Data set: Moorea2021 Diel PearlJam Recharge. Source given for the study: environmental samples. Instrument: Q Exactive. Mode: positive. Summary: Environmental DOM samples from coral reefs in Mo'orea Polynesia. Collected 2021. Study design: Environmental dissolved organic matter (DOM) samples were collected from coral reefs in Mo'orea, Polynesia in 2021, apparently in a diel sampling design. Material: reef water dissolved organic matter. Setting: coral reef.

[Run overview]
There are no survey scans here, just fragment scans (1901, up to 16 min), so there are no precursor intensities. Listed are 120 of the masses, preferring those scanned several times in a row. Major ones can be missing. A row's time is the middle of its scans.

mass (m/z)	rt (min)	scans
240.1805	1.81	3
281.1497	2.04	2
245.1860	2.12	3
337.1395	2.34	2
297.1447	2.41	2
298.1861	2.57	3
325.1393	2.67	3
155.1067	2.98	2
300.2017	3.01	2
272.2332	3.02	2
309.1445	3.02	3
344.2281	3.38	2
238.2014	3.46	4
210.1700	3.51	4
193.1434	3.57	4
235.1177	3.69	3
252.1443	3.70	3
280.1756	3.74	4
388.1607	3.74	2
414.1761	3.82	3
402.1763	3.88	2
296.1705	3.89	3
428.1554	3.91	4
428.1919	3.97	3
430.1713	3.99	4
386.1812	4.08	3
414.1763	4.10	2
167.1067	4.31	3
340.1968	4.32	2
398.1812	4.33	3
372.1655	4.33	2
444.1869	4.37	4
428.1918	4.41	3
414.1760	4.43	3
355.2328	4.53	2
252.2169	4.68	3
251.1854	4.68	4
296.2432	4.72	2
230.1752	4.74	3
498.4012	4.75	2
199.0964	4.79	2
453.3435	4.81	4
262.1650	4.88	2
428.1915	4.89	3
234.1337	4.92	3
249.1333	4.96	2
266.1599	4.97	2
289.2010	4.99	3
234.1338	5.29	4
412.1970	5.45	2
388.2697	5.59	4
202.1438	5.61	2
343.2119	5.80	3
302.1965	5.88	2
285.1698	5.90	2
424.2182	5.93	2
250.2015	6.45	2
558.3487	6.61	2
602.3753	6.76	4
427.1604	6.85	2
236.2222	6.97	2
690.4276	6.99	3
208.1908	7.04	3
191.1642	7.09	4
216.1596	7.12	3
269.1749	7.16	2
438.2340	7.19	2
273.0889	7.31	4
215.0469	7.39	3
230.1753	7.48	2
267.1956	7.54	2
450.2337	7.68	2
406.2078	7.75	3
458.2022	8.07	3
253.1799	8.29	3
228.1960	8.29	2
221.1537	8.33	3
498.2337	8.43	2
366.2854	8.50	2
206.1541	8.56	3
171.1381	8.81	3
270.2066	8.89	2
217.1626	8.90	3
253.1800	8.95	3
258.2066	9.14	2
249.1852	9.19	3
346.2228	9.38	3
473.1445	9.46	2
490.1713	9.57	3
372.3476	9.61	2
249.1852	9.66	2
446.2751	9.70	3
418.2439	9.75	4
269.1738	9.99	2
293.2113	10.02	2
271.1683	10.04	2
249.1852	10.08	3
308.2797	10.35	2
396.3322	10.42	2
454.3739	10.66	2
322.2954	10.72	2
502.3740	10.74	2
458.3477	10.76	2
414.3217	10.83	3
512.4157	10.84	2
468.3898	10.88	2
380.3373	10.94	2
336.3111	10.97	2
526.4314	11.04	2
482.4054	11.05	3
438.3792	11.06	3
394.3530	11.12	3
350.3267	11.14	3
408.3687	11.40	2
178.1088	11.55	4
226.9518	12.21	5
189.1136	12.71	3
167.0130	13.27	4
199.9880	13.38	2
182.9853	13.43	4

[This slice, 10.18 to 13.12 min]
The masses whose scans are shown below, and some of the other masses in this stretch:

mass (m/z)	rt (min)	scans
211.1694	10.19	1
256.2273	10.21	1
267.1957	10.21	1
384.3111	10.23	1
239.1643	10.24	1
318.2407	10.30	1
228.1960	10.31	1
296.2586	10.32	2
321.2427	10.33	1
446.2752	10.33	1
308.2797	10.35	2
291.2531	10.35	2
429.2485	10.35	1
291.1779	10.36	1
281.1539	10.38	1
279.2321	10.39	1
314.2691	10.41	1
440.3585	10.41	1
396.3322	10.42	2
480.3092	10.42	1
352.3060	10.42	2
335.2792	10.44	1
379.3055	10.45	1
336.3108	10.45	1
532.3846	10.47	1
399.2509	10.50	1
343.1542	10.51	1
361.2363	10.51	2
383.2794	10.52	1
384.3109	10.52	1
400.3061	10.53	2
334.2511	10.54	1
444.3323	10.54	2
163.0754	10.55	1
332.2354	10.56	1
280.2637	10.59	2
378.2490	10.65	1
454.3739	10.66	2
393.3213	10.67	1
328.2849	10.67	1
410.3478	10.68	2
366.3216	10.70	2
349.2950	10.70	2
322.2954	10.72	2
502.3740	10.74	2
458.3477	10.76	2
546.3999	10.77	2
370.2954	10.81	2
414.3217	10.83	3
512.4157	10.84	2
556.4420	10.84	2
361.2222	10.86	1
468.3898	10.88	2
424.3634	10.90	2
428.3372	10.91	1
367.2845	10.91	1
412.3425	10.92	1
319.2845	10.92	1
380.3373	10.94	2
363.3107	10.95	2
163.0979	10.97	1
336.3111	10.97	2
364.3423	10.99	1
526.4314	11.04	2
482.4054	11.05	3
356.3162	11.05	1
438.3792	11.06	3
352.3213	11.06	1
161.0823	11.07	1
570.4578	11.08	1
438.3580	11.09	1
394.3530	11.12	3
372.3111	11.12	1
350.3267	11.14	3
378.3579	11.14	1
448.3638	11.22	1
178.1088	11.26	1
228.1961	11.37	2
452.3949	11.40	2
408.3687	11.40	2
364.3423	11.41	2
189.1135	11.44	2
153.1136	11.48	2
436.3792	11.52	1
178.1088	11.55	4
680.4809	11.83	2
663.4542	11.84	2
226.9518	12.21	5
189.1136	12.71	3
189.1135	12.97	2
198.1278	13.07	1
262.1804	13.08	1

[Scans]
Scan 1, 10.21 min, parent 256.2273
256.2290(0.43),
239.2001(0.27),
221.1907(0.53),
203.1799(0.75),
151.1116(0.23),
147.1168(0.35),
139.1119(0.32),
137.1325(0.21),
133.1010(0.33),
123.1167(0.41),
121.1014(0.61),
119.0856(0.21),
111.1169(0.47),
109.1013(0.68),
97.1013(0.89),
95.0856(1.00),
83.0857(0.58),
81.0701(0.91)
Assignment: Ion formula C15H30NO2+; adduct and structure open. Estimated probability 0.99.
Annotated peaks:
  m/z 256.2290 C15H30NO2+ (precursor)
  m/z 239.2001 C15H27O2+
  m/z 221.1907 C15H25O+
  m/z 203.1799 C15H23+
  m/z 139.1119 C9H15O+
  m/z 137.1325 C10H17+
  m/z 133.1010 C10H13+
  m/z 123.1167 C9H15+
  m/z 121.1014 C9H13+
  m/z 119.0856 C9H11+
  m/z 111.1169 C8H15+
  m/z 109.1013 C8H13+
  m/z 97.1013 C7H13+
  m/z 95.0856 C7H11+
  m/z 83.0857 C6H11+
  m/z 81.0701 C6H9+

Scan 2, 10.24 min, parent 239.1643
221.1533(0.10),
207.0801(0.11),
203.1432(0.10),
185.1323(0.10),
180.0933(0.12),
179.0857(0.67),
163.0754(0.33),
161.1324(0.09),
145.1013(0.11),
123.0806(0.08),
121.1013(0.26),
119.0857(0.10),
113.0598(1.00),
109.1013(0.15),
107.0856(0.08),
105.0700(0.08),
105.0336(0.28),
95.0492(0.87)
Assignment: Ion formula C14H23O3+; adduct and structure open. Estimated probability 1.00.
Annotated peaks:
  m/z 221.1533 C14H21O2+
  m/z 203.1432 C14H19O+
  m/z 185.1323 C14H17+
  m/z 161.1324 C12H17+
  m/z 145.1013 C11H13+
  m/z 123.0806 C8H11O+
  m/z 121.1013 C9H13+
  m/z 119.0857 C9H11+
  m/z 113.0598 C6H9O2+
  m/z 109.1013 C8H13+
  m/z 107.0856 C8H11+
  m/z 105.0700 C8H9+
  m/z 105.0336 C7H5O+
  m/z 95.0492 C6H7O+

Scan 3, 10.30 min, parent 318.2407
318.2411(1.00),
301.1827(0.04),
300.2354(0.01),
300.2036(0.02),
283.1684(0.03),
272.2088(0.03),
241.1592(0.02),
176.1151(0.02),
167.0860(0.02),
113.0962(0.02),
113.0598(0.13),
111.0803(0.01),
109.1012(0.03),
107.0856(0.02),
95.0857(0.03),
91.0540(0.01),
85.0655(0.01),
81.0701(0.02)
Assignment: Ion formula C18H33NNaO2+; adduct and structure open. Another ion of the same compound would help confirm this. Estimated probability 0.98.
Annotated peaks:
  m/z 318.2411 C18H33NNaO2+ (precursor)
  m/z 113.0962 C7H13O+
  m/z 113.0598 C6H9O2+
  m/z 111.0803 C7H11O+
  m/z 109.1012 C8H13+
  m/z 107.0856 C8H11+
  m/z 95.0857 C7H11+
  m/z 91.0540 C7H7+
  m/z 85.0655 C5H9O+
  m/z 81.0701 C6H9+

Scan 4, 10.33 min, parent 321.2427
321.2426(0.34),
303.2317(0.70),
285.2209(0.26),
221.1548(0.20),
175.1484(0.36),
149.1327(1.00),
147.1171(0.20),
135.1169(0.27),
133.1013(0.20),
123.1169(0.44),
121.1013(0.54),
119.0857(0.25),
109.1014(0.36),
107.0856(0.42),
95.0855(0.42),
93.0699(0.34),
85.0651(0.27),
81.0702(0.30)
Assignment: C20H33O3+; most likely C20H32O3 as [M+H]+. No structure assigned. Estimated probability 0.83. Class: Prenol lipids.
Annotated peaks:
  m/z 321.2426 C20H33O3+ (precursor)
  m/z 303.2317 C20H31O2+
  m/z 285.2209 C20H29O+
  m/z 221.1548 C14H21O2+
  m/z 175.1484 C13H19+
  m/z 149.1327 C11H17+
  m/z 147.1171 C11H15+
  m/z 135.1169 C10H15+
  m/z 133.1013 C10H13+
  m/z 123.1169 C9H15+
  m/z 121.1013 C9H13+
  m/z 119.0857 C9H11+
  m/z 109.1014 C8H13+
  m/z 107.0856 C8H11+
  m/z 95.0855 C7H11+
  m/z 93.0699 C7H9+
  m/z 85.0651 C5H9O+
  m/z 81.0702 C6H9+

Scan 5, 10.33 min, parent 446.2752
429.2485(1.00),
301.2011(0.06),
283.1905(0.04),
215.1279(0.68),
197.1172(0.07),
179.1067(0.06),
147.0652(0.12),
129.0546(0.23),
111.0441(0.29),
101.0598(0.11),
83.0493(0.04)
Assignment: Ion formula C22H40NO8+; adduct and structure open. Estimated probability 1.00.
Annotated peaks:
  m/z 429.2485 C22H37O8+
  m/z 301.2011 C16H29O5+
  m/z 283.1905 C16H27O4+
  m/z 215.1279 C11H19O4+
  m/z 197.1172 C11H17O3+
  m/z 179.1067 C11H15O2+
  m/z 147.0652 C6H11O4+
  m/z 129.0546 C6H9O3+
  m/z 111.0441 C6H7O2+
  m/z 101.0598 C5H9O2+
  m/z 83.0493 C5H7O+

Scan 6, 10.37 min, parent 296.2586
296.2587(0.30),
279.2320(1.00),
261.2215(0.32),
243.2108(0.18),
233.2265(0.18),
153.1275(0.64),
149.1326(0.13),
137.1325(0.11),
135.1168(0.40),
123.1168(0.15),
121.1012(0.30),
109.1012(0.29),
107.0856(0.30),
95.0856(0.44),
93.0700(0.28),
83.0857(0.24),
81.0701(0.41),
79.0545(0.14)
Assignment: Ion formula C18H34NO2+; adduct and structure open. Estimated probability 1.00.
Annotated peaks:
  m/z 296.2587 C18H34NO2+ (precursor)
  m/z 279.2320 C18H31O2+
  m/z 261.2215 C18H29O+
  m/z 243.2108 C18H27+
  m/z 233.2265 C17H29+
  m/z 153.1275 C10H17O+
  m/z 149.1326 C11H17+
  m/z 137.1325 C10H17+
  m/z 135.1168 C10H15+
  m/z 123.1168 C9H15+
  m/z 121.1012 C9H13+
  m/z 109.1012 C8H13+
  m/z 107.0856 C8H11+
  m/z 95.0856 C7H11+
  m/z 93.0700 C7H9+
  m/z 83.0857 C6H11+
  m/z 81.0701 C6H9+
  m/z 79.0545 C6H7+

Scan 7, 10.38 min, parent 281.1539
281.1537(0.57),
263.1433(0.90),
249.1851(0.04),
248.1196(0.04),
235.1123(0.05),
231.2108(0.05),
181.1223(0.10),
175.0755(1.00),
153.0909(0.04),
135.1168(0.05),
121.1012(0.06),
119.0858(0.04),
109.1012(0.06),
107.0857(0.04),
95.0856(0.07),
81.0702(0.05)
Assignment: Ion formula C19H21O2+; adduct and structure open. Estimated probability 0.99.
Annotated peaks:
  m/z 281.1537 C19H21O2+ (precursor)
  m/z 263.1433 C19H19O+
  m/z 235.1123 C17H15O+
  m/z 181.1223 C11H17O2+
  m/z 175.0755 C11H11O2+
  m/z 135.1168 C10H15+
  m/z 121.1012 C9H13+
  m/z 109.1012 C8H13+
  m/z 107.0857 C8H11+
  m/z 95.0856 C7H11+
  m/z 81.0702 C6H9+

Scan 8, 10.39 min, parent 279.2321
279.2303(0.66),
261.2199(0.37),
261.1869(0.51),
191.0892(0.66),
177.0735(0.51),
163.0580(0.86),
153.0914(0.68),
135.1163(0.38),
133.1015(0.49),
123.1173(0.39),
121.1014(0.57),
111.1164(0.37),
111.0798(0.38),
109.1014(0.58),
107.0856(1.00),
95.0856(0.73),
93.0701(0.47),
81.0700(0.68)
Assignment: Ion formula C18H31O2+; adduct and structure open. Estimated probability 1.00.
Annotated peaks:
  m/z 279.2303 C18H31O2+ (precursor)
  m/z 153.0914 C9H13O2+
  m/z 135.1163 C10H15+
  m/z 133.1015 C10H13+
  m/z 123.1173 C9H15+
  m/z 121.1014 C9H13+
  m/z 111.1164 C8H15+
  m/z 111.0798 C7H11O+
  m/z 109.1014 C8H13+
  m/z 107.0856 C8H11+
  m/z 95.0856 C7H11+
  m/z 93.0701 C7H9+
  m/z 81.0700 C6H9+

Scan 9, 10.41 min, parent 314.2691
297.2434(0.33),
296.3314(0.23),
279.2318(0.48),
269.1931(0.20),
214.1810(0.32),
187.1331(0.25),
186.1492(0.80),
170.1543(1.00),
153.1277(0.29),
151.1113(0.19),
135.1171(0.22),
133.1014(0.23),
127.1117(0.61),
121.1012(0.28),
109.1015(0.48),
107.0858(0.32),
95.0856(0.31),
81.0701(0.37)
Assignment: Ion formula C18H36NO3+; adduct and structure open. Estimated probability 1.00.
Annotated peaks:
  m/z 297.2434 C18H33O3+
  m/z 279.2318 C18H31O2+
  m/z 214.1810 C12H24NO2+
  m/z 187.1331 C10H19O3+
  m/z 186.1492 C10H20NO2+
  m/z 170.1543 C10H20NO+
  m/z 153.1277 C10H17O+
  m/z 151.1113 C10H15O+
  m/z 135.1171 C10H15+
  m/z 133.1014 C10H13+
  m/z 127.1117 C8H15O+
  m/z 121.1012 C9H13+
  m/z 109.1015 C8H13+
  m/z 107.0858 C8H11+
  m/z 95.0856 C7H11+
  m/z 81.0701 C6H9+

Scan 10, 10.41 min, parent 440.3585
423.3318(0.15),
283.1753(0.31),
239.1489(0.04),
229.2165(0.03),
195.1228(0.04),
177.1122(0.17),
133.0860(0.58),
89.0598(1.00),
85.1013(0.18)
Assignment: C22H50NO7+; most likely C22H46O7 as [M+NH4]+. No structure assigned. Estimated probability 0.99. Class: Organooxygen compounds.
Structure candidates for C22H46O7 [M+NH4]+, most likely first:
  45% CCCCCCCCCCOCCOCCOCCOCCOCCOCCO
  6% CC(C)CCCCCCCOCCOCCOCCOCCOCCOCCO
  49% other
Annotated peaks:
  m/z 423.3318 C22H47O7+
  m/z 283.1753 C12H27O7+
  m/z 177.1122 C8H17O4+
  m/z 133.0860 C6H13O3+
  m/z 89.0598 C4H9O2+
  m/z 85.1013 C6H13+

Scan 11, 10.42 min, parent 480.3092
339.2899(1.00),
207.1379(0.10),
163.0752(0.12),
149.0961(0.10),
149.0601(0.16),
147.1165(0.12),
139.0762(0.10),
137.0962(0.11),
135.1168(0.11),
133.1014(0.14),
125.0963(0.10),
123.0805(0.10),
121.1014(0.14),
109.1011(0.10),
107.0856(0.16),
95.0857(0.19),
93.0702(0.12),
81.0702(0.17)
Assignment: [M+H]+ of LPE 18:1, C23H46NO7P (rule-based lipid annotation). The chain is known only by its carbons and double bonds.
Annotated peaks:
  m/z 339.2899 C21H39O3+
  m/z 207.1379 C13H19O2+
  m/z 163.0752 C10H11O2+
  m/z 149.0961 C10H13O+
  m/z 149.0601 C9H9O2+
  m/z 147.1165 C11H15+
  m/z 139.0762 C8H11O2+
  m/z 137.0962 C9H13O+
  m/z 135.1168 C10H15+
  m/z 133.1014 C10H13+
  m/z 125.0963 C8H13O+
  m/z 123.0805 C8H11O+
  m/z 121.1014 C9H13+
  m/z 109.1011 C8H13+
  m/z 107.0856 C8H11+
  m/z 95.0857 C7H11+
  m/z 93.0702 C7H9+
  m/z 81.0702 C6H9+

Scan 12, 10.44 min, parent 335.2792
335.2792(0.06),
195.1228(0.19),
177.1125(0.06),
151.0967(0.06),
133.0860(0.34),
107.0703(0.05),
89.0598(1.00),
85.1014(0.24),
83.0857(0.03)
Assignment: Ion formula C18H39O5+; adduct and structure open. Estimated probability 1.00. Class: Organooxygen compounds.
Annotated peaks:
  m/z 335.2792 C18H39O5+ (precursor)
  m/z 195.1228 C8H19O5+
  m/z 151.0967 C6H15O4+
  m/z 107.0703 C4H11O3+
  m/z 85.1014 C6H13+

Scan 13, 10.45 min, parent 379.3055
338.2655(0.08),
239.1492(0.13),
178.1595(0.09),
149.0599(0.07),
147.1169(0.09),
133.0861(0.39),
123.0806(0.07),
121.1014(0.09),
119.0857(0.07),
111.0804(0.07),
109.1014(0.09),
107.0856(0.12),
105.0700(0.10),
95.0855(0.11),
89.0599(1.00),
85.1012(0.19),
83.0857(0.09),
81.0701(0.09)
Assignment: Tentatively 2-[2-[2-[2-(2-decoxyethoxy)ethoxy]ethoxy]ethoxy]ethanol, CCCCCCCCCCOCCOCCOCCOCCOCCO or a related isomer (C20H42O6, [M+H]+). Estimated probability 0.58. Class: Organooxygen compounds.
Annotated peaks:
  m/z 239.1492 C10H23O6+
  m/z 147.1169 C11H15+
  m/z 133.0861 C6H13O3+
  m/z 123.0806 C8H11O+
  m/z 121.1014 C9H13+
  m/z 119.0857 C9H11+
  m/z 111.0804 C7H11O+
  m/z 109.1014 C8H13+
  m/z 107.0856 C8H11+
  m/z 105.0700 C8H9+
  m/z 95.0855 C7H11+
  m/z 89.0599 C4H9O2+
  m/z 85.1012 C6H13+
  m/z 83.0857 C6H11+
  m/z 81.0701 C6H9+

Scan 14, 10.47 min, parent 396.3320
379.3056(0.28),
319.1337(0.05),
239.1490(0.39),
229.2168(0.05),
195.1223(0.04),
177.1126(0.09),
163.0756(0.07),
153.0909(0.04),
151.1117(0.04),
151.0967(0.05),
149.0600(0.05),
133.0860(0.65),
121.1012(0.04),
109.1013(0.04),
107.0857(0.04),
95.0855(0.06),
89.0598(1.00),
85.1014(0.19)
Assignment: Appears at about the same time as scan 13, and together they fit one molecule, C20H42O6, as [M+H]+ there and [M+NH4]+ here. That would make the ion C20H46NO6+.
Structure candidates for C20H42O6 [M+NH4]+, most likely first:
  52% 2-[2-[2-[2-(2-decoxyethoxy)ethoxy]ethoxy]ethoxy]ethanol, CCCCCCCCCCOCCOCCOCCOCCOCCO
  6% CCCCC(C)CCCCOCCOCCOCCOCCOCCO
  5% CCCCCCC(C)CCOCCOCCOCCOCCOCCO
  4% CC(C)CCCCCCCOCCOCCOCCOCCOCCO
  4% CCCCCC(C)CCCOCCOCCOCCOCCOCCO
  29% other
Annotated peaks:
  m/z 379.3056 C20H43O6+
  m/z 239.1490 C10H23O6+
  m/z 177.1126 C8H17O4+
  m/z 151.0967 C6H15O4+
  m/z 133.0860 C6H13O3+
  m/z 107.0857 C8H11+
  m/z 95.0855 C7H11+
  m/z 89.0598 C4H9O2+
  m/z 85.1014 C6H13+

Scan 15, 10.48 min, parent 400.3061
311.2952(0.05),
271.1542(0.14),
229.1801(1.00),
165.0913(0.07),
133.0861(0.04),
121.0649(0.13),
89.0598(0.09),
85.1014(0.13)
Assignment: Best ion formula, uncertain: C22H42NO5+. Estimated probability 0.55.
Annotated peaks:
  m/z 311.2952 C20H39O2+
  m/z 271.1542 C14H23O5+
  m/z 229.1801 C13H25O3+
  m/z 165.0913 C10H13O2+
  m/z 121.0649 C8H9O+
  m/z 85.1014 C6H13+

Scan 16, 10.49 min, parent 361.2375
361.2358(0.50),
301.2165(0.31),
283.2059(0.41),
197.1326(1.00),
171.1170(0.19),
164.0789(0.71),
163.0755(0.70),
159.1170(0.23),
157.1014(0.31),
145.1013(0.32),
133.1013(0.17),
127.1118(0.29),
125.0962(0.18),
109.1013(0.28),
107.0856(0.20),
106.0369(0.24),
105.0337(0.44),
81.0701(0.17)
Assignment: Ion formula C22H33O4+; adduct and structure open. Estimated probability 0.99.
Annotated peaks:
  m/z 361.2358 C22H33O4+ (precursor)
  m/z 301.2165 C20H29O2+
  m/z 283.2059 C20H27O+
  m/z 197.1326 C15H17+
  m/z 171.1170 C13H15+
  m/z 163.0755 C10H11O2+
  m/z 159.1170 C12H15+
  m/z 157.1014 C12H13+
  m/z 145.1013 C11H13+
  m/z 133.1013 C10H13+
  m/z 127.1118 C8H15O+
  m/z 125.0962 C8H13O+
  m/z 109.1013 C8H13+
  m/z 107.0856 C8H11+
  m/z 105.0337 C7H5O+
  m/z 81.0701 C6H9+

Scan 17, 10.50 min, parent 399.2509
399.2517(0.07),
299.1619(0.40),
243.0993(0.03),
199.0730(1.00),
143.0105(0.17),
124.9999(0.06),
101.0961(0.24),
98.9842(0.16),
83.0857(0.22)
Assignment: Level 2: Tri(butoxyethyl)phosphate | C18H39O7P | [M+H]+ | CCCCOCCOP(=O)(OCCOCCCC)OCCOCCCC. Class: Organic acids and derivatives / Organic phosphoric acids and derivatives.
Annotated peaks:
  m/z 399.2517 C18H40O7P+ (precursor)
  m/z 299.1619 C12H28O6P+ (*OP(=O)(OCCOCCCC)OCCOCCCC)
  m/z 243.0993 C8H20O6P+
  m/z 199.0730 C6H16O5P+
  m/z 143.0105 C2H8O5P+
  m/z 124.9999 C2H6O4P+
  m/z 101.0961 C6H13O+ (*CCOCCCC)
  m/z 98.9842 H4O4P+
  m/z 83.0857 C6H11+

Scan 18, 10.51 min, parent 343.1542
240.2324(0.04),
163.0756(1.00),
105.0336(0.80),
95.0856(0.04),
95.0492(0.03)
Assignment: Ion formula C20H23O5+; adduct and structure open. Estimated probability 1.00. Class: Benzene and substituted derivatives.
Annotated peaks:
  m/z 163.0756 C10H11O2+
  m/z 105.0336 C7H5O+
  m/z 95.0856 C7H11+

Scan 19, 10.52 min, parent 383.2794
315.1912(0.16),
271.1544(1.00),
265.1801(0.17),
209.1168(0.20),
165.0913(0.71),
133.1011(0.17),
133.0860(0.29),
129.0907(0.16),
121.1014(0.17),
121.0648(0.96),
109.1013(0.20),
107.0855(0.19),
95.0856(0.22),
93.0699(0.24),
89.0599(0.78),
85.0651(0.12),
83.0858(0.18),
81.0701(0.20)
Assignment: Tentatively Triton X-45(n=4), CC(C)(C)CC(C)(C)c1ccc(OCCOCCOCCOCCO)cc1 or a related isomer (C22H38O5, [M+H]+). Estimated probability 0.51.
Structure candidates for C22H38O5 [M+H]+, most likely first:
  29% Triton X-45(n=4), CC(C)(C)CC(C)(C)c1ccc(OCCOCCOCCOCCO)cc1
  71% other
Annotated peaks:
  m/z 271.1544 C14H23O5+
  m/z 265.1801 C16H25O3+
  m/z 209.1168 C12H17O3+
  m/z 165.0913 C10H13O2+
  m/z 133.1011 C10H13+
  m/z 129.0907 C7H13O2+
  m/z 121.1014 C9H13+
  m/z 121.0648 C8H9O+
  m/z 109.1013 C8H13+
  m/z 107.0855 C8H11+
  m/z 95.0856 C7H11+
  m/z 93.0699 C7H9+
  m/z 85.0651 C5H9O+
  m/z 83.0858 C6H11+
  m/z 81.0701 C6H9+

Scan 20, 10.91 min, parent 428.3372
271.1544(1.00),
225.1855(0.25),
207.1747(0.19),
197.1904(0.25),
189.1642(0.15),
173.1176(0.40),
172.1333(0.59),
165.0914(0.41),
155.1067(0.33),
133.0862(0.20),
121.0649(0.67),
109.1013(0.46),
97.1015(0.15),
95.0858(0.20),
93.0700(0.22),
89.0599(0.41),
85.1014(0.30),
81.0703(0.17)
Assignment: Ion formula C24H46NO5+; adduct and structure open. Estimated probability 1.00.
Annotated peaks:
  m/z 271.1544 C14H23O5+
  m/z 225.1855 C14H25O2+
  m/z 207.1747 C14H23O+
  m/z 197.1904 C13H25O+
  m/z 189.1642 C14H21+
  m/z 173.1176 C9H17O3+
  m/z 172.1333 C9H18NO2+
  m/z 165.0914 C10H13O2+
  m/z 155.1067 C9H15O2+
  m/z 121.0649 C8H9O+
  m/z 109.1013 C8H13+
  m/z 97.1015 C7H13+
  m/z 95.0858 C7H11+
  m/z 93.0700 C7H9+
  m/z 85.1014 C6H13+
  m/z 81.0703 C6H9+

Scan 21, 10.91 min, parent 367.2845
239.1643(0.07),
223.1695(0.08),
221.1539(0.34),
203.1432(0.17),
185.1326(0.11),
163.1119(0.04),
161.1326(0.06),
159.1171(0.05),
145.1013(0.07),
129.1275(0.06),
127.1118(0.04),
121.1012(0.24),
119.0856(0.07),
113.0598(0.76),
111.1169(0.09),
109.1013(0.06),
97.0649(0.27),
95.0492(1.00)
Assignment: Ion formula C22H39O4+; adduct and structure open. Estimated probability 0.95.
Annotated peaks:
  m/z 239.1643 C14H23O3+
  m/z 223.1695 C14H23O2+
  m/z 221.1539 C14H21O2+
  m/z 185.1326 C14H17+
  m/z 163.1119 C11H15O+
  m/z 161.1326 C12H17+
  m/z 159.1171 C12H15+
  m/z 145.1013 C11H13+
  m/z 129.1275 C8H17O+
  m/z 121.1012 C9H13+
  m/z 119.0856 C9H11+
  m/z 113.0598 C6H9O2+
  m/z 111.1169 C8H15+
  m/z 109.1013 C8H13+
  m/z 97.0649 C6H9O+
  m/z 95.0492 C6H7O+

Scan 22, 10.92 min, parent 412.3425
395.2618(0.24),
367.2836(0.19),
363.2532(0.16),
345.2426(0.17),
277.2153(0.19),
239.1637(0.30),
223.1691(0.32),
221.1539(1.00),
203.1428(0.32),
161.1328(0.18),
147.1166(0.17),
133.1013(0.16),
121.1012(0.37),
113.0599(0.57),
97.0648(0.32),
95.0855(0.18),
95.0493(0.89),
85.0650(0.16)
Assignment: C24H46NO4+; most likely C24H42O4 as [M+NH4]+. No structure assigned. Estimated probability 0.85.
Annotated peaks:
  m/z 367.2836 C22H39O4+
  m/z 239.1637 C14H23O3+
  m/z 223.1691 C14H23O2+
  m/z 221.1539 C14H21O2+
  m/z 203.1428 C14H19O+
  m/z 161.1328 C12H17+
  m/z 147.1166 C11H15+
  m/z 133.1013 C10H13+
  m/z 121.1012 C9H13+
  m/z 113.0599 C6H9O2+
  m/z 97.0648 C6H9O+
  m/z 95.0855 C7H11+
  m/z 95.0493 C6H7O+
  m/z 85.0650 C5H9O+

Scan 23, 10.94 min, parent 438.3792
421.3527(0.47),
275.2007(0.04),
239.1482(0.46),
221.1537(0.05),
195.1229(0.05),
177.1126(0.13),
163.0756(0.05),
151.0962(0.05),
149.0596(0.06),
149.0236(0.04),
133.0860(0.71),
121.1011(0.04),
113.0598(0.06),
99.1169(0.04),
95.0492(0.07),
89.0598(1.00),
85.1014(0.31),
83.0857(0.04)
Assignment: C23H52NO6+; most likely C23H48O6 as [M+NH4]+. No structure assigned. Estimated probability 0.96. Class: Organooxygen compounds.
Annotated peaks:
  m/z 421.3527 C23H49O6+
  m/z 239.1482 C10H23O6+
  m/z 221.1537 C14H21O2+
  m/z 195.1229 C8H19O5+
  m/z 151.0962 C6H15O4+
  m/z 121.1011 C9H13+
  m/z 113.0598 C6H9O2+
  m/z 95.0492 C6H7O+
  m/z 85.1014 C6H13+
  m/z 83.0857 C6H11+

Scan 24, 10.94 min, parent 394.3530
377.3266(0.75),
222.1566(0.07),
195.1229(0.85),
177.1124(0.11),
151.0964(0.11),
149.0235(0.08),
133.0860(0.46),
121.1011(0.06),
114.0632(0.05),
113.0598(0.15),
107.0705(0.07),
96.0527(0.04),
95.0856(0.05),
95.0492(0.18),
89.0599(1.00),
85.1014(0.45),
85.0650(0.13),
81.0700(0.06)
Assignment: C21H48NO5+; most likely C21H44O5 as [M+NH4]+. No structure assigned. Estimated probability 0.95. Class: Organooxygen compounds.
Structure candidates for C21H44O5 [M+NH4]+, most likely first:
  39% 2-[2-[2-(2-tridecoxyethoxy)ethoxy]ethoxy]ethanol, CCCCCCCCCCCCCOCCOCCOCCOCCO
  11% 2-[2-[2-[2-(11-methyldodecoxy)ethoxy]ethoxy]ethoxy]ethanol, CC(C)CCCCCCCCCCOCCOCCOCCOCCO
  3% CCCCCCCCCC(C)CCOCCOCCOCCOCCO (in silico)
  47% other
Annotated peaks:
  m/z 377.3266 C21H45O5+
  m/z 195.1229 C8H19O5+
  m/z 151.0964 C6H15O4+
  m/z 121.1011 C9H13+
  m/z 113.0598 C6H9O2+
  m/z 107.0705 C4H11O3+
  m/z 95.0856 C7H11+
  m/z 95.0492 C6H7O+
  m/z 85.1014 C6H13+
  m/z 85.0650 C5H9O+
  m/z 81.0700 C6H9+

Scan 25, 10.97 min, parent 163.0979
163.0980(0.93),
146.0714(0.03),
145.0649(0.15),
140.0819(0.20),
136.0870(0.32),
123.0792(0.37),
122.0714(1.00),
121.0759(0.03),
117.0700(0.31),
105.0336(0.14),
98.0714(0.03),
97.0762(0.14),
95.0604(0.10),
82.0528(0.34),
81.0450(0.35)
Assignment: Ion formula C8H11N4+; adduct and structure open. Estimated probability 1.00.
Annotated peaks:
  m/z 163.0980 C8H11N4+ (precursor)
  m/z 136.0870 C7H10N3+
  m/z 123.0792 C6H9N3+•
  m/z 122.0714 C6H8N3+
  m/z 97.0762 C5H9N2+
  m/z 95.0604 C5H7N2+
  m/z 81.0450 C4H5N2+

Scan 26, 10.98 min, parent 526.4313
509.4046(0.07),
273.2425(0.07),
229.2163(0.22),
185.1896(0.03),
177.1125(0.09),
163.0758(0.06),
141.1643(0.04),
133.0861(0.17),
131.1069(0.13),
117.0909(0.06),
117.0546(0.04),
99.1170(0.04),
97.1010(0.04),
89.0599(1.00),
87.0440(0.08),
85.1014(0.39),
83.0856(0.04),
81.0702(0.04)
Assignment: C27H60NO8+; most likely C27H56O8 as [M+NH4]+. No structure assigned. Estimated probability 0.91. Class: Organooxygen compounds. A better scan would help confirm this.
Structure candidates for C27H56O8 [M+NH4]+, most likely first:
  11% CCCCCCCCCCOCCOCCOCCOCCOCCOCCOCCOC(C)C
  89% other
Annotated peaks:
  m/z 509.4046 C27H57O8+
  m/z 273.2425 C16H33O3+
  m/z 229.2163 C14H29O2+
  m/z 163.0758 C10H11O2+
  m/z 141.1643 C10H21+
  m/z 131.1069 C7H15O2+
  m/z 117.0909 C6H13O2+
  m/z 117.0546 C5H9O3+
  m/z 99.1170 C7H15+
  m/z 87.0440 C4H7O2+
  m/z 85.1014 C6H13+
  m/z 83.0856 C6H11+
  m/z 81.0702 C6H9+

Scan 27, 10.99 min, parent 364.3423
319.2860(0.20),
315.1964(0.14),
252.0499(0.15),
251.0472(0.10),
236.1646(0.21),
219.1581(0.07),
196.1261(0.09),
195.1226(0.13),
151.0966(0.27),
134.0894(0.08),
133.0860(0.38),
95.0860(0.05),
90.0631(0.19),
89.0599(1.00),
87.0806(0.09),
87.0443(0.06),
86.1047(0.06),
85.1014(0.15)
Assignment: Tentatively 2-[2-(2-tetradecoxyethoxy)ethoxy]ethanol, CCCCCCCCCCCCCCOCCOCCOCCO or a related isomer (C20H42O4, [M+NH4]+). Estimated probability 0.50. Class: Organooxygen compounds.
Annotated peaks:
  m/z 319.2860 C18H39O4+
  m/z 151.0966 C6H15O4+
  m/z 95.0860 C7H11+
  m/z 87.0806 C5H11O+
  m/z 87.0443 C4H7O2+
  m/z 85.1014 C6H13+

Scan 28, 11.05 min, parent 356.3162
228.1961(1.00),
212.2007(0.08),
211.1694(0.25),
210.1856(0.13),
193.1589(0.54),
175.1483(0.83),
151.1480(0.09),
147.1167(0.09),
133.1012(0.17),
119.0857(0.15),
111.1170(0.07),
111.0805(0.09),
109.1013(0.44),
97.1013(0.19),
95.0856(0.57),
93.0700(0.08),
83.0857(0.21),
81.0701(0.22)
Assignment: Ion formula C21H42NO3+; adduct and structure open. Estimated probability 0.94.
Annotated peaks:
  m/z 228.1961 C13H26NO2+
  m/z 212.2007 C13H26NO+
  m/z 211.1694 C13H23O2+
  m/z 210.1856 C13H24NO+
  m/z 193.1589 C13H21O+
  m/z 175.1483 C13H19+
  m/z 151.1480 C11H19+
  m/z 147.1167 C11H15+
  m/z 133.1012 C10H13+
  m/z 119.0857 C9H11+
  m/z 111.1170 C8H15+
  m/z 111.0805 C7H11O+
  m/z 109.1013 C8H13+
  m/z 97.1013 C7H13+
  m/z 95.0856 C7H11+
  m/z 93.0700 C7H9+
  m/z 83.0857 C6H11+
  m/z 81.0701 C6H9+

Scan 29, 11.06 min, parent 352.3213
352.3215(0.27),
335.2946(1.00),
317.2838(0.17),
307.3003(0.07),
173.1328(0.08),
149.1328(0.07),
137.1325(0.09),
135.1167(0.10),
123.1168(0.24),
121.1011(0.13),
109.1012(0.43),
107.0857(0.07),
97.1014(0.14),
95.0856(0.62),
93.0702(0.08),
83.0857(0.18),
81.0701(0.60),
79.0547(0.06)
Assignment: Tentatively the lipid FA 22:3 (C22H38O2, [M+NH4]+). Estimated probability 0.55.
Annotated peaks:
  m/z 352.3215 C22H42NO2+ (precursor)
  m/z 335.2946 C22H39O2+
  m/z 317.2838 C22H37O+
  m/z 307.3003 C21H39O+
  m/z 173.1328 C13H17+
  m/z 149.1328 C11H17+
  m/z 137.1325 C10H17+
  m/z 135.1167 C10H15+
  m/z 123.1168 C9H15+
  m/z 121.1011 C9H13+
  m/z 109.1012 C8H13+
  m/z 107.0857 C8H11+
  m/z 97.1014 C7H13+
  m/z 95.0856 C7H11+
  m/z 93.0702 C7H9+
  m/z 83.0857 C6H11+
  m/z 81.0701 C6H9+
  m/z 79.0547 C6H7+

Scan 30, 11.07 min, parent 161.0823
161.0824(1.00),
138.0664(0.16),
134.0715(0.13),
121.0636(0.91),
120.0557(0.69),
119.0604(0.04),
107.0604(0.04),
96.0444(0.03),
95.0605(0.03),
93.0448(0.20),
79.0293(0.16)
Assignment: Ion formula C8H9N4+; adduct and structure open. Estimated probability 1.00.
Annotated peaks:
  m/z 161.0824 C8H9N4+ (precursor)
  m/z 134.0715 C7H8N3+
  m/z 121.0636 C6H7N3+•
  m/z 120.0557 C6H6N3+
  m/z 119.0604 C7H7N2+
  m/z 107.0604 C6H7N2+
  m/z 93.0448 C5H5N2+
  m/z 79.0293 C4H3N2+

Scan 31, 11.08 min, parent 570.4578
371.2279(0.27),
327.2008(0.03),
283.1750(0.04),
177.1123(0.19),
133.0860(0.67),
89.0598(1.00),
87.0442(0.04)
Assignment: C29H64NO9+; most likely C29H60O9 as [M+NH4]+. No structure assigned. Estimated probability 0.96. Class: Organooxygen compounds.
Structure candidates for C29H60O9 [M+NH4]+, most likely first:
  26% CCCCCCCCCCCC(C)OCCOCCOCCOCCOCCOCCOCCOCCO
  14% CCCCCCCCCCCCCOCCOCCOCCOCCOCCOCCOCCOCCO
  4% CCCCCCCCCCC(CC)OCCOCCOCCOCCOCCOCCOCCOCCO (in silico)
  3% CCCCCCC(CCCCCC)OCCOCCOCCOCCOCCOCCOCCOCCO (in silico)
  53% other
Annotated peaks:
  m/z 371.2279 C16H35O9+
  m/z 177.1123 C8H17O4+
  m/z 133.0860 C6H13O3+
  m/z 89.0598 C4H9O2+

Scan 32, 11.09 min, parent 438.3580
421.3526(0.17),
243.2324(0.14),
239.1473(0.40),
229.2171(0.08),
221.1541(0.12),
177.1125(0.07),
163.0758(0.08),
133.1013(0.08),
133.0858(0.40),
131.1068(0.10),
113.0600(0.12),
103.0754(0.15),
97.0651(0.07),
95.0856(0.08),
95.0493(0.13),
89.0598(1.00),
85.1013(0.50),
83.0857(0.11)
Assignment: Best ion formula, uncertain: C26H48NO4+. Estimated probability 0.67.
Annotated peaks:
  m/z 243.2324 C15H31O2+
  m/z 229.2171 C14H29O2+
  m/z 221.1541 C14H21O2+
  m/z 163.0758 C10H11O2+
  m/z 133.1013 C10H13+
  m/z 131.1068 C7H15O2+
  m/z 113.0600 C6H9O2+
  m/z 103.0754 C5H11O2+
  m/z 97.0651 C6H9O+
  m/z 95.0856 C7H11+
  m/z 95.0493 C6H7O+
  m/z 85.1013 C6H13+
  m/z 83.0857 C6H11+

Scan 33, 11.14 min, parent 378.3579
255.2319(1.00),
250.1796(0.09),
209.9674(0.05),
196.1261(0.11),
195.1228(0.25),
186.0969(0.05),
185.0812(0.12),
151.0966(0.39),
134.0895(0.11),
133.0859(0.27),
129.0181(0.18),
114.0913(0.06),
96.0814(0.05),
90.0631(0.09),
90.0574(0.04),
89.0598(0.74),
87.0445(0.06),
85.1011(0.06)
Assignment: C21H48NO4+; most likely C21H44O4 as [M+NH4]+. No structure assigned.

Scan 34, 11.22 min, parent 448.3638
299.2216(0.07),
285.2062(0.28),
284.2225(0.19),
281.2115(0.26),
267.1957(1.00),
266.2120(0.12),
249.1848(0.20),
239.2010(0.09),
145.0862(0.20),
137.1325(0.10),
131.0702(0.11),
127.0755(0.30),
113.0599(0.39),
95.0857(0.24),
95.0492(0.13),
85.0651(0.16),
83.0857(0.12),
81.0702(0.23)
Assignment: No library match. Ranked ion formulas (unconfirmed): C24H50NO6+ 0.09. Low-mass fragments fit 145.0862 C7H13O3+, 137.1325 C10H17+, 131.0702 C6H11O3+, 127.0755 C7H11O2+, 113.0599 C6H9O2+, 95.0857 C7H11+, 95.0492 C6H7O+, 85.0651 C5H9O+, 83.0857 C6H11+, 81.0702 C6H9+.

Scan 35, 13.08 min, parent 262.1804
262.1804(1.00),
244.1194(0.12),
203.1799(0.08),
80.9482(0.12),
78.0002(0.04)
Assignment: Best ion formula, uncertain: C16H24NO2+.

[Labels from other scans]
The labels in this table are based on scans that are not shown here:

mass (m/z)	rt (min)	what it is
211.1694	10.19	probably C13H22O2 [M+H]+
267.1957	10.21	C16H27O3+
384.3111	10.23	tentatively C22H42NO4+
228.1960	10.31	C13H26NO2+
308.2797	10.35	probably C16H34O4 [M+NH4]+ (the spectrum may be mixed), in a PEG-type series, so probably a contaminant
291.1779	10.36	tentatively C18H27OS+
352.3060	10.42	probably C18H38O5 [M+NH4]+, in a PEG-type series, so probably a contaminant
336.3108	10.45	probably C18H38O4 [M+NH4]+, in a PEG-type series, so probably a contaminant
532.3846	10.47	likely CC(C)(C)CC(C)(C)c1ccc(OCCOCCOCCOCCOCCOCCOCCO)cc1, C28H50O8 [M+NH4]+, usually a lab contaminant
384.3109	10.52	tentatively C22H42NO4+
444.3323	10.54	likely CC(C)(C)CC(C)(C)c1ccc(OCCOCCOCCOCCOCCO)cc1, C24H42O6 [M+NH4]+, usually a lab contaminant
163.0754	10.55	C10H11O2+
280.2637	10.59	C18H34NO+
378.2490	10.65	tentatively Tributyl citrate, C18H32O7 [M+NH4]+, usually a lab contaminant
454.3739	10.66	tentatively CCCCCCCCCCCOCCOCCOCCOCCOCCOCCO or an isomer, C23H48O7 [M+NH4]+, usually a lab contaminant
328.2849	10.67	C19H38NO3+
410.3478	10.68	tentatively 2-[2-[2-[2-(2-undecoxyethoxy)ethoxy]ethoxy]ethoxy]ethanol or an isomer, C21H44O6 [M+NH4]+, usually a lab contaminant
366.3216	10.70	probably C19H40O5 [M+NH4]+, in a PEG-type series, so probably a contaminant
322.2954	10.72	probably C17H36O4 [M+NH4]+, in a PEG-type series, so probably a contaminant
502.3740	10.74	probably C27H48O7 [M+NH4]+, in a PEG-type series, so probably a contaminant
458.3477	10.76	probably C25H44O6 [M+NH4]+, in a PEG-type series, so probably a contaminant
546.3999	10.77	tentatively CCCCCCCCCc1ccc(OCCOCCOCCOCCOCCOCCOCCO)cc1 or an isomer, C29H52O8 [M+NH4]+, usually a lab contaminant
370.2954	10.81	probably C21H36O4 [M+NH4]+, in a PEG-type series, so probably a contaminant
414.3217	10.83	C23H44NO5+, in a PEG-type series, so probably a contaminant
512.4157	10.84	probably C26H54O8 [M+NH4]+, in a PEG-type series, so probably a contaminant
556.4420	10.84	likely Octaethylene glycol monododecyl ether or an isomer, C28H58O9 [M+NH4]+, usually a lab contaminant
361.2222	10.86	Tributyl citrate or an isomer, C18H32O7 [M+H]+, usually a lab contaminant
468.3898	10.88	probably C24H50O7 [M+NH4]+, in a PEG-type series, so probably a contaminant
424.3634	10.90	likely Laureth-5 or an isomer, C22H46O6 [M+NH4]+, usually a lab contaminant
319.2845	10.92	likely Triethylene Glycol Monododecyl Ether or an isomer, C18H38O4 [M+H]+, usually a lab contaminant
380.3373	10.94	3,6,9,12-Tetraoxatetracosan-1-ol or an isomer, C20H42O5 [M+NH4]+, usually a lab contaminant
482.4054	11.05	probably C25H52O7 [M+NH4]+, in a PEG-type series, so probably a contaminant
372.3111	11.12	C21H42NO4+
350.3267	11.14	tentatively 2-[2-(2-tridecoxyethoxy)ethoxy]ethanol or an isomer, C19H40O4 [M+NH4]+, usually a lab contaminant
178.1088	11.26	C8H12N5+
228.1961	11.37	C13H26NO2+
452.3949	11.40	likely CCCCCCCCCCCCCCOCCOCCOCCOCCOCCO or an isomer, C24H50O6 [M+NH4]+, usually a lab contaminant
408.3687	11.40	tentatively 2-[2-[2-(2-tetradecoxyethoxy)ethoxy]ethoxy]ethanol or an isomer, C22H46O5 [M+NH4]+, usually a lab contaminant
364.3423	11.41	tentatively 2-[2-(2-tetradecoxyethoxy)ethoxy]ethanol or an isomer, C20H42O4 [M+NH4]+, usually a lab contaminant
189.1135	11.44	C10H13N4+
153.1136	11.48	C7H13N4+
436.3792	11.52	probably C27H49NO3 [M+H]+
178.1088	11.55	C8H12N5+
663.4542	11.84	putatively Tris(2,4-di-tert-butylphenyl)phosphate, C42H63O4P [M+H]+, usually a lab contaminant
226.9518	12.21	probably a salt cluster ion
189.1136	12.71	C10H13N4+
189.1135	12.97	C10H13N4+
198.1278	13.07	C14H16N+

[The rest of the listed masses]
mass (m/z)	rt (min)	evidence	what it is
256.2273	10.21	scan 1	C15H30NO2+
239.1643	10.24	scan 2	C14H23O3+
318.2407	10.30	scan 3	probably C18H33NNaO2+
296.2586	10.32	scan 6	C18H34NO2+
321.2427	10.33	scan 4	probably C20H32O3 [M+H]+
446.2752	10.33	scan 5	C22H40NO8+
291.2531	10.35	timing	probably [M+H]+ of the molecule that gives 308.2797 (C16H34O4), in a PEG-type series, so probably a contaminant
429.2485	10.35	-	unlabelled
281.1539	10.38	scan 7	C19H21O2+
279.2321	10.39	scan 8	C18H31O2+
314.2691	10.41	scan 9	C18H36NO3+
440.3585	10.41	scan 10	probably C22H46O7 [M+NH4]+, in a PEG-type series, so probably a contaminant
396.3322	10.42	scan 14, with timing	probably [M+NH4]+ of the molecule that gives 379.3055 (C20H42O6), usually a lab contaminant
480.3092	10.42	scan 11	LPE 18:1, C23H46NO7P [M+H]+
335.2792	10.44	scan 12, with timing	probably [M+H]+ of the molecule that gives 352.3060 (C18H38O5), in a PEG-type series, so probably a contaminant
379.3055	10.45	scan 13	tentatively 2-[2-[2-[2-(2-decoxyethoxy)ethoxy]ethoxy]ethoxy]ethanol or an isomer, C20H42O6 [M+H]+, usually a lab contaminant
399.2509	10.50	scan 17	putatively Tri(butoxyethyl)phosphate, C18H39O7P [M+H]+, usually a lab contaminant
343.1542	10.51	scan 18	C20H23O5+
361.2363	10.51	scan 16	C22H33O4+
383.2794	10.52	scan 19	tentatively Triton X-45(n=4) or an isomer, C22H38O5 [M+H]+, usually a lab contaminant
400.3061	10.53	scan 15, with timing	probably [M+NH4]+ of the molecule that gives 383.2794 (tentatively Triton X-45(n=4) or an isomer), usually a lab contaminant
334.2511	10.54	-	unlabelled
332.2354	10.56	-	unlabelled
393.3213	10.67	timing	probably [M+H]+ of the molecule that gives 410.3478 (C21H44O6), usually a lab contaminant
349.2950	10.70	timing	probably [M+H]+ of the molecule that gives 366.3216 (C19H40O5), in a PEG-type series, so probably a contaminant
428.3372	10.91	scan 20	C24H46NO5+
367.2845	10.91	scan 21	C22H39O4+
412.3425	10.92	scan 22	probably C24H42O4 [M+NH4]+
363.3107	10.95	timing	probably [M+H]+ of the molecule that gives 380.3373 (3,6,9,12-Tetraoxatetracosan-1-ol or an isomer), usually a lab contaminant
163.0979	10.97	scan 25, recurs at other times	C8H11N4+ (perhaps background, or a peak's tail)
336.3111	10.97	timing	probably [M+NH4]+ of the molecule that gives 319.2845 (likely Triethylene Glycol Monododecyl Ether or an isomer), usually a lab contaminant
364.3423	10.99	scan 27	tentatively 2-[2-(2-tetradecoxyethoxy)ethoxy]ethanol or an isomer, C20H42O4 [M+NH4]+, usually a lab contaminant
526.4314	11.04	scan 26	probably C27H56O8 [M+NH4]+, in a PEG-type series, so probably a contaminant
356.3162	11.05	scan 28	C21H42NO3+
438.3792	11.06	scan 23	probably C23H48O6 [M+NH4]+, in a PEG-type series, so probably a contaminant
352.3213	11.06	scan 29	tentatively FA 22:3, C22H38O2 [M+NH4]+
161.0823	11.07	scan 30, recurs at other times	C8H9N4+ (perhaps background, or a peak's tail)
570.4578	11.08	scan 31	probably C29H60O9 [M+NH4]+, in a PEG-type series, so probably a contaminant
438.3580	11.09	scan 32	tentatively C26H48NO4+
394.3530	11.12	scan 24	probably C21H44O5 [M+NH4]+, in a PEG-type series, so probably a contaminant
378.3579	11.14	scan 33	probably C21H44O4 [M+NH4]+
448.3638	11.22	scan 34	unlabelled
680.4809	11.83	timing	probably [M+NH4]+ of the molecule that gives 663.4542 (putatively Tris(2,4-di-tert-butylphenyl)phosphate), usually a lab contaminant
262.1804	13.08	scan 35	tentatively C16H24NO2+

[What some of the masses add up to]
- At 10.35 min, 2 masses probably come from one molecule, C16H34O4, in a PEG-type series, so probably a contaminant: 308.2797 [M+NH4]+ and 291.2531 [M+H]+.
- At 10.42 min, 2 masses probably come from one molecule, C18H38O5, in a PEG-type series, so probably a contaminant: 352.3060 [M+NH4]+ and 335.2792 [M+H]+.
- At 10.45 min, 2 masses probably come from one molecule, tentatively 2-[2-[2-[2-(2-decoxyethoxy)ethoxy]ethoxy]ethoxy]ethanol or an isomer (C20H42O6), usually a lab contaminant: 379.3055 [M+H]+ and 396.3322 [M+NH4]+.
- At 10.52 min, 2 masses probably come from one molecule, tentatively Triton X-45(n=4) or an isomer (C22H38O5), usually a lab contaminant: 383.2794 [M+H]+ and 400.3061 [M+NH4]+.
- At 10.68 min, 2 masses probably come from one molecule, tentatively 2-[2-[2-[2-(2-undecoxyethoxy)ethoxy]ethoxy]ethoxy]ethanol or an isomer (C21H44O6), usually a lab contaminant: 410.3478 [M+NH4]+ and 393.3213 [M+H]+.
- At 10.70 min, 2 masses probably come from one molecule, C19H40O5, in a PEG-type series, so probably a contaminant: 366.3216 [M+NH4]+ and 349.2950 [M+H]+.
- At 10.92 min, 2 masses probably come from one molecule, likely Triethylene Glycol Monododecyl Ether or an isomer (C18H38O4), usually a lab contaminant: 319.2845 [M+H]+ and 336.3111 [M+NH4]+.
- At 10.94 min, 2 masses probably come from one molecule, 3,6,9,12-Tetraoxatetracosan-1-ol or an isomer (C20H42O5), usually a lab contaminant: 380.3373 [M+NH4]+ and 363.3107 [M+H]+.
- At 11.84 min, 2 masses probably come from one molecule, putatively Tris(2,4-di-tert-butylphenyl)phosphate (C42H63O4P), usually a lab contaminant: 663.4542 [M+H]+ and 680.4809 [M+NH4]+.